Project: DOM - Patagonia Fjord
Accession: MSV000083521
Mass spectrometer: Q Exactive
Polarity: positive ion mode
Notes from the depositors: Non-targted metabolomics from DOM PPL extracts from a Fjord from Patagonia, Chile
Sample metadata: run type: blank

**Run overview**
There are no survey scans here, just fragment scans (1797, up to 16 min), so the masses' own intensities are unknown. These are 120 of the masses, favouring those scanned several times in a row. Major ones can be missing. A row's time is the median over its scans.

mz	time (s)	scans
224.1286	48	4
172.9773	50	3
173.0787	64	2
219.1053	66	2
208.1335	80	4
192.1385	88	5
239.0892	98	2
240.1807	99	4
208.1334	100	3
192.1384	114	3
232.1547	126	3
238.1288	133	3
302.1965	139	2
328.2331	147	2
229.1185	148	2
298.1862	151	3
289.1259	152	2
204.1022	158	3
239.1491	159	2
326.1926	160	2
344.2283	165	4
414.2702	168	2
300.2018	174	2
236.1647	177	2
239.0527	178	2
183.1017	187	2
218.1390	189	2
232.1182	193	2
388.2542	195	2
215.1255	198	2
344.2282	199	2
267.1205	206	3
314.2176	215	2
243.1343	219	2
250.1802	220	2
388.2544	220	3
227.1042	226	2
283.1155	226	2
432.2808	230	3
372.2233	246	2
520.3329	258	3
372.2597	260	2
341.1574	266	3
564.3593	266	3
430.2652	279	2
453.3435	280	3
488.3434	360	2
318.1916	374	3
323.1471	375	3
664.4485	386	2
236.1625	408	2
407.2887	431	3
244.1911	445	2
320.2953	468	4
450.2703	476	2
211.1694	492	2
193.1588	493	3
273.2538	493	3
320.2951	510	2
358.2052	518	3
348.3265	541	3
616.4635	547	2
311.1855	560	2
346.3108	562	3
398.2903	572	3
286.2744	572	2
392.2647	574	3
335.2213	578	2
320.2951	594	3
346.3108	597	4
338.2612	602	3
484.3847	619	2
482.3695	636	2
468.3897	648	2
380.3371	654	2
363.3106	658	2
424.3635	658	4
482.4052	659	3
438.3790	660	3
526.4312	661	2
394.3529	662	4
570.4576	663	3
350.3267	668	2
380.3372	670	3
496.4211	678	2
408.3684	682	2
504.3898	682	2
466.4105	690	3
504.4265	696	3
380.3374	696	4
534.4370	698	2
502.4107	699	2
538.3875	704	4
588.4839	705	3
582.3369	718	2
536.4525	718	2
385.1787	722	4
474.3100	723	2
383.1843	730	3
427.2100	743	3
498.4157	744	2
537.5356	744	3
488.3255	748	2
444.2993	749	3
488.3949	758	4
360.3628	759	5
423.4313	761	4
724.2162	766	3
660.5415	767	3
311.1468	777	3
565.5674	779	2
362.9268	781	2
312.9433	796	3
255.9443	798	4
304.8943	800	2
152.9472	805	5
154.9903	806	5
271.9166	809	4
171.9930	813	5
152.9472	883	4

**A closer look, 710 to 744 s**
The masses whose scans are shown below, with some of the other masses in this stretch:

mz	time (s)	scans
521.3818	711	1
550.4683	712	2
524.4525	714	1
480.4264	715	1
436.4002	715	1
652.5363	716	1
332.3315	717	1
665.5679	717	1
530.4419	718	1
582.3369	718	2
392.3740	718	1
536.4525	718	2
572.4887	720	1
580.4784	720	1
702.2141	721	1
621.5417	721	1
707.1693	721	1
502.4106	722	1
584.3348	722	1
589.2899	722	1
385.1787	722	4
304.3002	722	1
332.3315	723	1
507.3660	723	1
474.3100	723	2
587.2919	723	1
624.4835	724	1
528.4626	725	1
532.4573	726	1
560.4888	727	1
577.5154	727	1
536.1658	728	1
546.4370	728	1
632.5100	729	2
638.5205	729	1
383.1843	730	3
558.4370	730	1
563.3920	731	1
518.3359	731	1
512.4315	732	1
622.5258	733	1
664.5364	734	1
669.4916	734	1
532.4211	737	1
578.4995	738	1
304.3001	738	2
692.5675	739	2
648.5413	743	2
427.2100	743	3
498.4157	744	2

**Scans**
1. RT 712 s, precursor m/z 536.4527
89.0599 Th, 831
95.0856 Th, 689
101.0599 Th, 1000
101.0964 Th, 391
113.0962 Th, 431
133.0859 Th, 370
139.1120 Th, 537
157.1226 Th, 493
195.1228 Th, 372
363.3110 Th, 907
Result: Ranked ion formulas (unconfirmed): C29H62NO7+ 0.73. Assuming C29H62NO7+: fragments: 363.3110 C20H43O5+, 195.1228 C8H19O5+, 157.1226 C9H17O2+, 139.1120 C9H15O+, 113.0962 C7H13O+, 101.0964 C6H13O+, 101.0599 C5H9O2+, 95.0856 C7H11+.

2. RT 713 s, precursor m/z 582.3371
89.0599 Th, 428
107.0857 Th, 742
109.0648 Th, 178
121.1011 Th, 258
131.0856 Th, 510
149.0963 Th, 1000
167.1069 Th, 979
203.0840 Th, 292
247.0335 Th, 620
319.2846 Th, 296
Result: Fragments with one fitting formula: 149.0963 C10H13O+, 131.0856 C10H11+, 121.1011 C9H13+, 109.0648 C7H9O+, 107.0857 C8H11+, 89.0599 C4H9O2+.

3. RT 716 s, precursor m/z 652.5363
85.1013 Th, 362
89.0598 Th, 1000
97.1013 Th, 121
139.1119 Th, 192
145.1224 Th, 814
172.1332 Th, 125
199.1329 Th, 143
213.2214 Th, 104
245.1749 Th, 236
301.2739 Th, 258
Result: Ranked ion formulas (unconfirmed): C35H74NO9+ 0.61. Assuming C35H74NO9+: assigned product ions: 301.2739 C18H37O3+, 245.1749 C13H25O4+, 213.2214 C14H29O+, 199.1329 C11H19O3+, 172.1332 C9H18NO2+, 145.1224 C8H17O2+, 139.1119 C9H15O+, 97.1013 C7H13+, 85.1013 C6H13+.

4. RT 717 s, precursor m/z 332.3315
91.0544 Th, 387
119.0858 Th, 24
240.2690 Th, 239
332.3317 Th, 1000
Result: [M]+ of C23H42N: Benzyl-dimethyl-tetradecylammonium, CCCCCCCCCCCCCC[N+](C)(C)Cc1ccccc1, or an isomer much like it. Class: Benzene and substituted derivatives.
Peaks: 332.3317 C23H42N+ precursor; 240.2690 C16H34N+; 119.0858 C9H11+; 91.0544 C7H7+

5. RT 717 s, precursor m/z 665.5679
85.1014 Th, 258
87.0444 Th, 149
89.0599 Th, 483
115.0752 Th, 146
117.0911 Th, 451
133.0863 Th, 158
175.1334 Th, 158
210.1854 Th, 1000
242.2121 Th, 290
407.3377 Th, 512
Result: Fragments with one fitting formula: 133.0863 C6H13O3+, 117.0911 C6H13O2+, 115.0752 C6H11O2+, 89.0599 C4H9O2+, 87.0444 C4H7O2+, 85.1014 C6H13+. Ranked ion formulas (unconfirmed): C36H77N2O8+ 0.08.

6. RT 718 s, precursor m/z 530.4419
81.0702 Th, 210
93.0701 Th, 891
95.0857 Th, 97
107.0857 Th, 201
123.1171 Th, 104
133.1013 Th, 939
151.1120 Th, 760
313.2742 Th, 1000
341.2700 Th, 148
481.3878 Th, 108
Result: C30H60NO6+; most likely C30H56O6 as [M+NH4]+. No structure assigned.
Peaks: 481.3878 C29H53O5+; 341.2700 C20H37O4+; 313.2742 C19H37O3+; 151.1120 C10H15O+; 133.1013 C10H13+; 123.1171 C9H15+; 107.0857 C8H11+; 95.0857 C7H11+; 93.0701 C7H9+; 81.0702 C6H9+

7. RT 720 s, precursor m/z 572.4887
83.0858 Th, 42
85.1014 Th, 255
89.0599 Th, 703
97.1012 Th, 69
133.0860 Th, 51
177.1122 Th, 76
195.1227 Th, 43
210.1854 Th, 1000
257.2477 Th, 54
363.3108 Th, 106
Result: Tentative composition C33H66NO6+.
Peaks: 363.3108 C20H43O5+; 257.2477 C16H33O2+; 210.1854 C13H24NO+; 195.1227 C8H19O5+; 97.1012 C7H13+; 85.1014 C6H13+; 83.0858 C6H11+

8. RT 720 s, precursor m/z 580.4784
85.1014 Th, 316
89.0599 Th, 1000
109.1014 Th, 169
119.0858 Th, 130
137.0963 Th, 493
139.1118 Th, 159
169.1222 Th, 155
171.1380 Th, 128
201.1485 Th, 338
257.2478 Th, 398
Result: Tentative composition C31H66NO8+.
Peaks: 257.2478 C16H33O2+; 201.1485 C11H21O3+; 171.1380 C10H19O2+; 169.1222 C10H17O2+; 139.1118 C9H15O+; 137.0963 C9H13O+; 119.0858 C9H11+; 109.1014 C8H13+; 85.1014 C6H13+

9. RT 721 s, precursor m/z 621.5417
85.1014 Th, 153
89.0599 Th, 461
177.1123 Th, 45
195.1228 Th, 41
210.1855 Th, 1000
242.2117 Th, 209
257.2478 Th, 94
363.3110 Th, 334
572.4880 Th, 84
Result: Fragments with one fitting formula: 89.0599 C4H9O2+, 85.1014 C6H13+. Ranked ion formulas (unconfirmed): C34H73N2O7+ 0.43.

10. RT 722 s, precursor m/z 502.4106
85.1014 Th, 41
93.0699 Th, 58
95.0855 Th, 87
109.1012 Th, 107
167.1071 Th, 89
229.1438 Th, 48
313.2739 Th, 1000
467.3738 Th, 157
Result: Tentative composition C28H56NO6+.
Peaks: 467.3738 C28H51O5+; 313.2739 C19H37O3+; 229.1438 C12H21O4+; 167.1071 C10H15O2+; 109.1012 C8H13+; 95.0855 C7H11+; 93.0699 C7H9+; 85.1014 C6H13+

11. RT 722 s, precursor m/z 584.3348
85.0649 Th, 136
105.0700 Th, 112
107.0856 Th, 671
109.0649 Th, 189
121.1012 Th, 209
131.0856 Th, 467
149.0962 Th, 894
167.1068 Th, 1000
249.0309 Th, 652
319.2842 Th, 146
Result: Ranked ion formulas (unconfirmed): C30H51NO8P+ 0.50. Assuming C30H51NO8P+: fragment formulas: 319.2842 C18H39O4+, 249.0309 C12H10O4P+, 167.1068 C10H15O2+, 149.0962 C10H13O+, 131.0856 C10H11+, 121.1012 C9H13+, 109.0649 C7H9O+, 107.0856 C8H11+, 105.0700 C8H9+, 85.0649 C5H9O+.

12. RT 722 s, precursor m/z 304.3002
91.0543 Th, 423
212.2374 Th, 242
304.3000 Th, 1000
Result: [M]+ of C21H38N: Benzododecinium, CCCCCCCCCCCC[N+](C)(C)Cc1ccccc1, or an isomer much like it. Class: Benzene and substituted derivatives.
Peaks: 304.3000 C21H38N+ precursor; 212.2374 C14H30N+; 91.0543 C7H7+

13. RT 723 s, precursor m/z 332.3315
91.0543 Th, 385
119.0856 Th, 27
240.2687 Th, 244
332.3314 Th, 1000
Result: [M]+ of C23H42N: Benzyl-dimethyl-tetradecylammonium, CCCCCCCCCCCCCC[N+](C)(C)Cc1ccccc1, or an isomer much like it. Class: Benzene and substituted derivatives.
Peaks: 332.3314 C23H42N+ precursor; 240.2687 C16H34N+; 119.0856 C9H11+; 91.0543 C7H7+

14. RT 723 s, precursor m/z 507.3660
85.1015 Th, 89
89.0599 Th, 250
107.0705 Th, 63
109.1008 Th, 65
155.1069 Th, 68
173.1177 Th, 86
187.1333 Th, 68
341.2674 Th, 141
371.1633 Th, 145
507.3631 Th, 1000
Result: Tentative composition C28H52NaO6+.
Peaks: 507.3631 C28H52NaO6+ precursor; 187.1333 C10H19O3+; 173.1177 C9H17O3+; 155.1069 C9H15O2+; 109.1008 C8H13+; 107.0705 C4H11O3+; 85.1015 C6H13+

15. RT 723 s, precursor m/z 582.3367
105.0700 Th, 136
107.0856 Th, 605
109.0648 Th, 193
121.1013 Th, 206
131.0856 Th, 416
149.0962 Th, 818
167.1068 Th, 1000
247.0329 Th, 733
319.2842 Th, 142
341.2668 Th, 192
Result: Fragments with one fitting formula: 149.0962 C10H13O+, 131.0856 C10H11+, 121.1013 C9H13+, 109.0648 C7H9O+, 107.0856 C8H11+, 105.0700 C8H9+. Ranked ion formulas (unconfirmed): C33H48N3O4S+ 0.11.

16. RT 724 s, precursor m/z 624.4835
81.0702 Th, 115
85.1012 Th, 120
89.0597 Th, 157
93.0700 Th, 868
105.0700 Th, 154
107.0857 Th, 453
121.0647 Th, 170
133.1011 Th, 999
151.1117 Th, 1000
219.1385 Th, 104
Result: Tentative composition C36H66NO7+.
Peaks: 219.1385 C14H19O2+; 151.1117 C10H15O+; 133.1011 C10H13+; 121.0647 C8H9O+; 107.0857 C8H11+; 105.0700 C8H9+; 93.0700 C7H9+; 85.1012 C6H13+; 81.0702 C6H9+

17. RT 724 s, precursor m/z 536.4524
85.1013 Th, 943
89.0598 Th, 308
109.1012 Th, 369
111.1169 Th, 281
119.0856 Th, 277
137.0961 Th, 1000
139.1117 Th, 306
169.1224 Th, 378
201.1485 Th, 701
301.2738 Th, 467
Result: Likely siloxane background ion. A better scan would help confirm this.

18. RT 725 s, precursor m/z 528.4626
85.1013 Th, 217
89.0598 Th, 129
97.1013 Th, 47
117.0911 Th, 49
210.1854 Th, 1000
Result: Tentative composition C31H62NO5+.
Peaks: 210.1854 C13H24NO+; 117.0911 C6H13O2+; 97.1013 C7H13+; 85.1013 C6H13+

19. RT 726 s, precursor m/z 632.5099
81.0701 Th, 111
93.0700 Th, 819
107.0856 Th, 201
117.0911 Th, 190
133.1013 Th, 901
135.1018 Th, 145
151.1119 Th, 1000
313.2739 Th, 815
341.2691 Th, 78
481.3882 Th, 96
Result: C35H70NO8+; most likely C35H66O8 as [M+NH4]+. No structure assigned.
Peaks: 341.2691 C20H37O4+; 313.2739 C19H37O3+; 151.1119 C10H15O+; 135.1018 C6H15O3+; 133.1013 C10H13+; 117.0911 C6H13O2+; 107.0856 C8H11+; 93.0700 C7H9+; 81.0701 C6H9+

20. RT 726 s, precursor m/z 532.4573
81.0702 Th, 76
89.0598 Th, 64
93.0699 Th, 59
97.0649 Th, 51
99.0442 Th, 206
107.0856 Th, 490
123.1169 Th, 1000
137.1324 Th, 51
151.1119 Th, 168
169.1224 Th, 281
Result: Ion C30H62NO6+; neutral C30H58O6, RDBE 2; structure open.
Peaks: 169.1224 C10H17O2+; 151.1119 C10H15O+; 137.1324 C10H17+; 123.1169 C9H15+; 107.0856 C8H11+; 99.0442 C5H7O2+; 97.0649 C6H9O+; 93.0699 C7H9+; 81.0702 C6H9+

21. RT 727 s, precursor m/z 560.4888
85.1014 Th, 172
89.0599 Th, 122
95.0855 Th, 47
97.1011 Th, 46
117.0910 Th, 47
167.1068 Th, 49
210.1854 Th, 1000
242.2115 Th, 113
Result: Tentative composition C32H66NO6+. Class: Fatty Acyls.
Peaks: 242.2115 C14H28NO2+; 210.1854 C13H24NO+; 167.1068 C10H15O2+; 117.0910 C6H13O2+; 97.1011 C7H13+; 95.0855 C7H11+; 85.1014 C6H13+

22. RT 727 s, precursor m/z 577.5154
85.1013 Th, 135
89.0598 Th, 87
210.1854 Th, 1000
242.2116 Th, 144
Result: Ranked ion formulas (unconfirmed): C32H69N2O6+ 0.53. Top candidate: [M+NH4]+ of C32H65NO6. Assuming C32H69N2O6+: fragment formulas: 242.2116 C14H28NO2+, 210.1854 C13H24NO+, 85.1013 C6H13+.

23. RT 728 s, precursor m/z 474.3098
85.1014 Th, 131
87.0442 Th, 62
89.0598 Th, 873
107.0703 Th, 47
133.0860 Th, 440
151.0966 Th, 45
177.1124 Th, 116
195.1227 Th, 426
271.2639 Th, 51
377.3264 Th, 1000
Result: Tentatively CCCCCCCCCCCCCOCCOCCOCCOCCOS(=O)(=O)O or a related isomer (C21H44O8S, [M+NH4]+). Class: Organic sulfuric acids and derivatives.
Peaks: 377.3264 C21H45O5+; 271.2639 C17H35O2+; 195.1227 C8H19O5+; 177.1124 C8H17O4+; 151.0966 C6H15O4+; 133.0860 C6H13O3+; 107.0703 C4H11O3+; 89.0598 C4H9O2+; 87.0442 C4H7O2+; 85.1014 C6H13+

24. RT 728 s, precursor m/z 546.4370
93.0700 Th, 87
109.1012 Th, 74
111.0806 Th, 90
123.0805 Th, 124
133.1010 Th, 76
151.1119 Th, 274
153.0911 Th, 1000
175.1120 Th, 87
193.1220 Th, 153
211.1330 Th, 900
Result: Ranked ion formulas (unconfirmed): C30H60NO7+ 0.88. Assuming C30H60NO7+: assigned product ions: 211.1330 C12H19O3+, 193.1220 C12H17O2+, 175.1120 C12H15O+, 153.0911 C9H13O2+, 151.1119 C10H15O+, 133.1010 C10H13+, 123.0805 C8H11O+, 111.0806 C7H11O+, 109.1012 C8H13+, 93.0700 C7H9+.

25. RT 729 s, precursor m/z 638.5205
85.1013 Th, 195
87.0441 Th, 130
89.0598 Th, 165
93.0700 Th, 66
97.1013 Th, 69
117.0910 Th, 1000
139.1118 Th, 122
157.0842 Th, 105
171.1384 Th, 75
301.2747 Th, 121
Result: Tentative composition C34H72NO9+.
Peaks: 301.2747 C18H37O3+; 171.1384 C10H19O2+; 139.1118 C9H15O+; 117.0910 C6H13O2+; 97.1013 C7H13+; 93.0700 C7H9+; 87.0441 C4H7O2+; 85.1013 C6H13+

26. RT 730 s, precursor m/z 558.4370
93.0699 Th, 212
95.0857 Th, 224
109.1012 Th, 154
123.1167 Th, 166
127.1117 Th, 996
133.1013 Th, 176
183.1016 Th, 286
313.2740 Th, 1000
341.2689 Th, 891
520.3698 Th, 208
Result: Tentative composition C31H60NO7+.
Peaks: 341.2689 C20H37O4+; 313.2740 C19H37O3+; 183.1016 C10H15O3+; 133.1013 C10H13+; 127.1117 C8H15O+; 123.1167 C9H15+; 109.1012 C8H13+; 95.0857 C7H11+; 93.0699 C7H9+

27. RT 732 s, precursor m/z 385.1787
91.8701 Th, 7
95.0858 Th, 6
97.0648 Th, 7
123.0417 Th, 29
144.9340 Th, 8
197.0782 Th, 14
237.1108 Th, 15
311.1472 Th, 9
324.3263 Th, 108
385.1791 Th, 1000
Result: Fragments with one fitting formula: 97.0648 C6H9O+, 95.0858 C7H11+.

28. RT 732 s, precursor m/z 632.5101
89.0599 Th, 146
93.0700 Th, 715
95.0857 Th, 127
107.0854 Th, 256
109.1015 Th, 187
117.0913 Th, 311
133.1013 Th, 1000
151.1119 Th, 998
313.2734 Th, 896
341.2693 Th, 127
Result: C35H70NO8+; most likely C35H66O8 as [M+NH4]+. No structure assigned.
Peaks: 341.2693 C20H37O4+; 313.2734 C19H37O3+; 151.1119 C10H15O+; 133.1013 C10H13+; 117.0913 C6H13O2+; 109.1015 C8H13+; 107.0854 C8H11+; 95.0857 C7H11+; 93.0700 C7H9+

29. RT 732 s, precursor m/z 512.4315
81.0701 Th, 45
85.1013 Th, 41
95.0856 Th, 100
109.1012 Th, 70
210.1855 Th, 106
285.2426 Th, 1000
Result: Tentative composition C30H58NO5+. Class: Glycerolipids.
Peaks: 285.2426 C17H33O3+; 210.1855 C13H24NO+; 109.1012 C8H13+; 95.0856 C7H11+; 85.1013 C6H13+; 81.0701 C6H9+

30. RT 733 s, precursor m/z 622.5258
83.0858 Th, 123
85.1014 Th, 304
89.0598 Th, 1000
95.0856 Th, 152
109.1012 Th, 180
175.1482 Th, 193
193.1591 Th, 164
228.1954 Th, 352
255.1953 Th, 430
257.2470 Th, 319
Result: Tentative composition C34H72NO8+.
Peaks: 257.2470 C16H33O2+; 255.1953 C15H27O3+; 228.1954 C13H26NO2+; 193.1591 C13H21O+; 175.1482 C13H19+; 109.1012 C8H13+; 95.0856 C7H11+; 85.1014 C6H13+; 83.0858 C6H11+

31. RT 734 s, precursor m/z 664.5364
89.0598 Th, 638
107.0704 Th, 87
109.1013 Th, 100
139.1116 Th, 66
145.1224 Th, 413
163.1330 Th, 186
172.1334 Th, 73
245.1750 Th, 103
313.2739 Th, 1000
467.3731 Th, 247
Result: Tentative composition C36H74NO9+.
Peaks: 313.2739 C19H37O3+; 245.1750 C13H25O4+; 172.1334 C9H18NO2+; 163.1330 C8H19O3+; 145.1224 C8H17O2+; 139.1116 C9H15O+; 109.1013 C8H13+; 107.0704 C4H11O3+

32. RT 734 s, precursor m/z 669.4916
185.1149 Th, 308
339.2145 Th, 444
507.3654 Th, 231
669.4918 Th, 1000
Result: Ranked ion formulas (unconfirmed): C36H70NaO9+ 0.57. Top candidate: [M+Na]+ of C36H70O9. Assuming C36H70NaO9+: assigned product ions: 507.3654 C28H52NaO6+, 339.2145 C17H32NaO5+, 185.1149 C8H18NaO3+.

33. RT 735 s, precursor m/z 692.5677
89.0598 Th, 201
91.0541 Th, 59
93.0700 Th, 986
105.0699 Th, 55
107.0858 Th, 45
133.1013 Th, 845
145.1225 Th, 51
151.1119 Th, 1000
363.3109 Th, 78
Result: Ranked ion formulas (unconfirmed): C38H78NO9+ 0.84. Assuming C38H78NO9+: fragment formulas: 363.3109 C20H43O5+, 151.1119 C10H15O+, 145.1225 C8H17O2+, 133.1013 C10H13+, 107.0858 C8H11+, 105.0699 C8H9+, 93.0700 C7H9+, 91.0541 C7H7+.

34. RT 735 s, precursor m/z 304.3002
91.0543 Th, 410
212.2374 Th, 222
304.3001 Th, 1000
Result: [M]+ of C21H38N: Benzododecinium, CCCCCCCCCCCC[N+](C)(C)Cc1ccccc1, or an isomer much like it. Class: Benzene and substituted derivatives.
Peaks: 304.3001 C21H38N+ precursor; 212.2374 C14H30N+; 91.0543 C7H7+

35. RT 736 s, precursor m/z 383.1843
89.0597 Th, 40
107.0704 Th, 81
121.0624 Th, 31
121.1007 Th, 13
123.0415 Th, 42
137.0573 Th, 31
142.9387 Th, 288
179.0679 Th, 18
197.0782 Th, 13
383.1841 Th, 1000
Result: Fragments with one fitting formula: 107.0704 C4H11O3+, 89.0597 C4H9O2+.

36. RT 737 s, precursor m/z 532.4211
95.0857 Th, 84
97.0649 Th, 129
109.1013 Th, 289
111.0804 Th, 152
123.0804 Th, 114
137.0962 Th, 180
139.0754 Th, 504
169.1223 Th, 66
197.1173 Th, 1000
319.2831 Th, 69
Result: Tentative composition C29H58NO7+.
Peaks: 319.2831 C18H39O4+; 197.1173 C11H17O3+; 169.1223 C10H17O2+; 139.0754 C8H11O2+; 137.0962 C9H13O+; 123.0804 C8H11O+; 111.0804 C7H11O+; 109.1013 C8H13+; 97.0649 C6H9O+; 95.0857 C7H11+

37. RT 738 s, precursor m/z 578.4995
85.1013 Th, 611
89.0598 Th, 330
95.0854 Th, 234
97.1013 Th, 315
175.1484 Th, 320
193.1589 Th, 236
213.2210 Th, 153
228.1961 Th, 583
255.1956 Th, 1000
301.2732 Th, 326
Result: Tentative composition C32H68NO7+.
Peaks: 301.2732 C18H37O3+; 255.1956 C15H27O3+; 228.1961 C13H26NO2+; 213.2210 C14H29O+; 193.1589 C13H21O+; 175.1484 C13H19+; 97.1013 C7H13+; 95.0854 C7H11+; 85.1013 C6H13+

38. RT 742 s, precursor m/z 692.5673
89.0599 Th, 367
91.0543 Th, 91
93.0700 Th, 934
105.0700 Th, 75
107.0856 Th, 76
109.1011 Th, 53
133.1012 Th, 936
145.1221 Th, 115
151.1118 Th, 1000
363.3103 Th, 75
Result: Ranked ion formulas (unconfirmed): C38H78NO9+ 0.81. Assuming C38H78NO9+: fragment formulas: 363.3103 C20H43O5+, 151.1118 C10H15O+, 145.1221 C8H17O2+, 133.1012 C10H13+, 109.1011 C8H13+, 107.0856 C8H11+, 105.0700 C8H9+, 93.0700 C7H9+, 91.0543 C7H7+.

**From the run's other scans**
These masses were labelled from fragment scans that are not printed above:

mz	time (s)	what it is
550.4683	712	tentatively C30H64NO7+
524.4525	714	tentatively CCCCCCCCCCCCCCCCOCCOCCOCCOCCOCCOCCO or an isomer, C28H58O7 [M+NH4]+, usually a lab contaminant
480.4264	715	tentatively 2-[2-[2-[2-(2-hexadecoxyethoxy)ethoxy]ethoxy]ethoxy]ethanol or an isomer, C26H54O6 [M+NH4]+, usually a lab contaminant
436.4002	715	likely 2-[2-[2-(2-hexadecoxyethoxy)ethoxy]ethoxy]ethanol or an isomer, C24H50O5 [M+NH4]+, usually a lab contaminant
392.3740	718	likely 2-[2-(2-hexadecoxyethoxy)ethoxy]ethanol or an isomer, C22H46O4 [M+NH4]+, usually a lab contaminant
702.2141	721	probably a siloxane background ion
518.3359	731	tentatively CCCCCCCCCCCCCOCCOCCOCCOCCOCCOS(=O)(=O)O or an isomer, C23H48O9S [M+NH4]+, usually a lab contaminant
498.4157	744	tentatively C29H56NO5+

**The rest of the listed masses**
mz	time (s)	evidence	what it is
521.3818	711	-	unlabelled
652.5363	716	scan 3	unlabelled
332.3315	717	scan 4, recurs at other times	Benzyl-dimethyl-tetradecylammonium or an isomer, C23H42N [M]+, usually a lab contaminant (perhaps background, or a peak's tail)
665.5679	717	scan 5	unlabelled
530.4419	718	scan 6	probably C30H56O6 [M+NH4]+
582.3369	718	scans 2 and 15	unlabelled
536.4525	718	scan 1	unlabelled
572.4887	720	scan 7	tentatively C33H66NO6+
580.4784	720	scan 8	tentatively C31H66NO8+
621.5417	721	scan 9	unlabelled
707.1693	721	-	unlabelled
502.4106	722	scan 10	tentatively C28H56NO6+
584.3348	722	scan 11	unlabelled
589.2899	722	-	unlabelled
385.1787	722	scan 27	unlabelled
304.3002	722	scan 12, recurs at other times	Benzododecinium or an isomer, C21H38N [M]+, usually a lab contaminant (perhaps background, or a peak's tail)
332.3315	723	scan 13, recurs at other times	Benzyl-dimethyl-tetradecylammonium or an isomer, C23H42N [M]+, usually a lab contaminant (perhaps background, or a peak's tail)
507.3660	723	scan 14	tentatively C28H52NaO6+
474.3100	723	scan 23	tentatively CCCCCCCCCCCCCOCCOCCOCCOCCOS(=O)(=O)O or an isomer, C21H44O8S [M+NH4]+, usually a lab contaminant
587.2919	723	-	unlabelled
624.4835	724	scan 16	tentatively C36H66NO7+
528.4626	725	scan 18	tentatively C31H62NO5+
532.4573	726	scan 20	C30H62NO6+
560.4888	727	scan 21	tentatively C32H66NO6+
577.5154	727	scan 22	unlabelled
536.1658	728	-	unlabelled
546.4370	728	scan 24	unlabelled
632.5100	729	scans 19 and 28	probably C35H66O8 [M+NH4]+
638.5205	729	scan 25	tentatively C34H72NO9+
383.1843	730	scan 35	unlabelled
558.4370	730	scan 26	tentatively C31H60NO7+
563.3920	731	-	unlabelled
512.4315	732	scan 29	tentatively C30H58NO5+
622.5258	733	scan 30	tentatively C34H72NO8+
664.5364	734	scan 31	tentatively C36H74NO9+
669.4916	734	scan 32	unlabelled
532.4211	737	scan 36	tentatively C29H58NO7+
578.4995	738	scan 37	tentatively C32H68NO7+
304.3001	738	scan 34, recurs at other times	Benzododecinium or an isomer, C21H38N [M]+, usually a lab contaminant (perhaps background, or a peak's tail)
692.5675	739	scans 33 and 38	unlabelled
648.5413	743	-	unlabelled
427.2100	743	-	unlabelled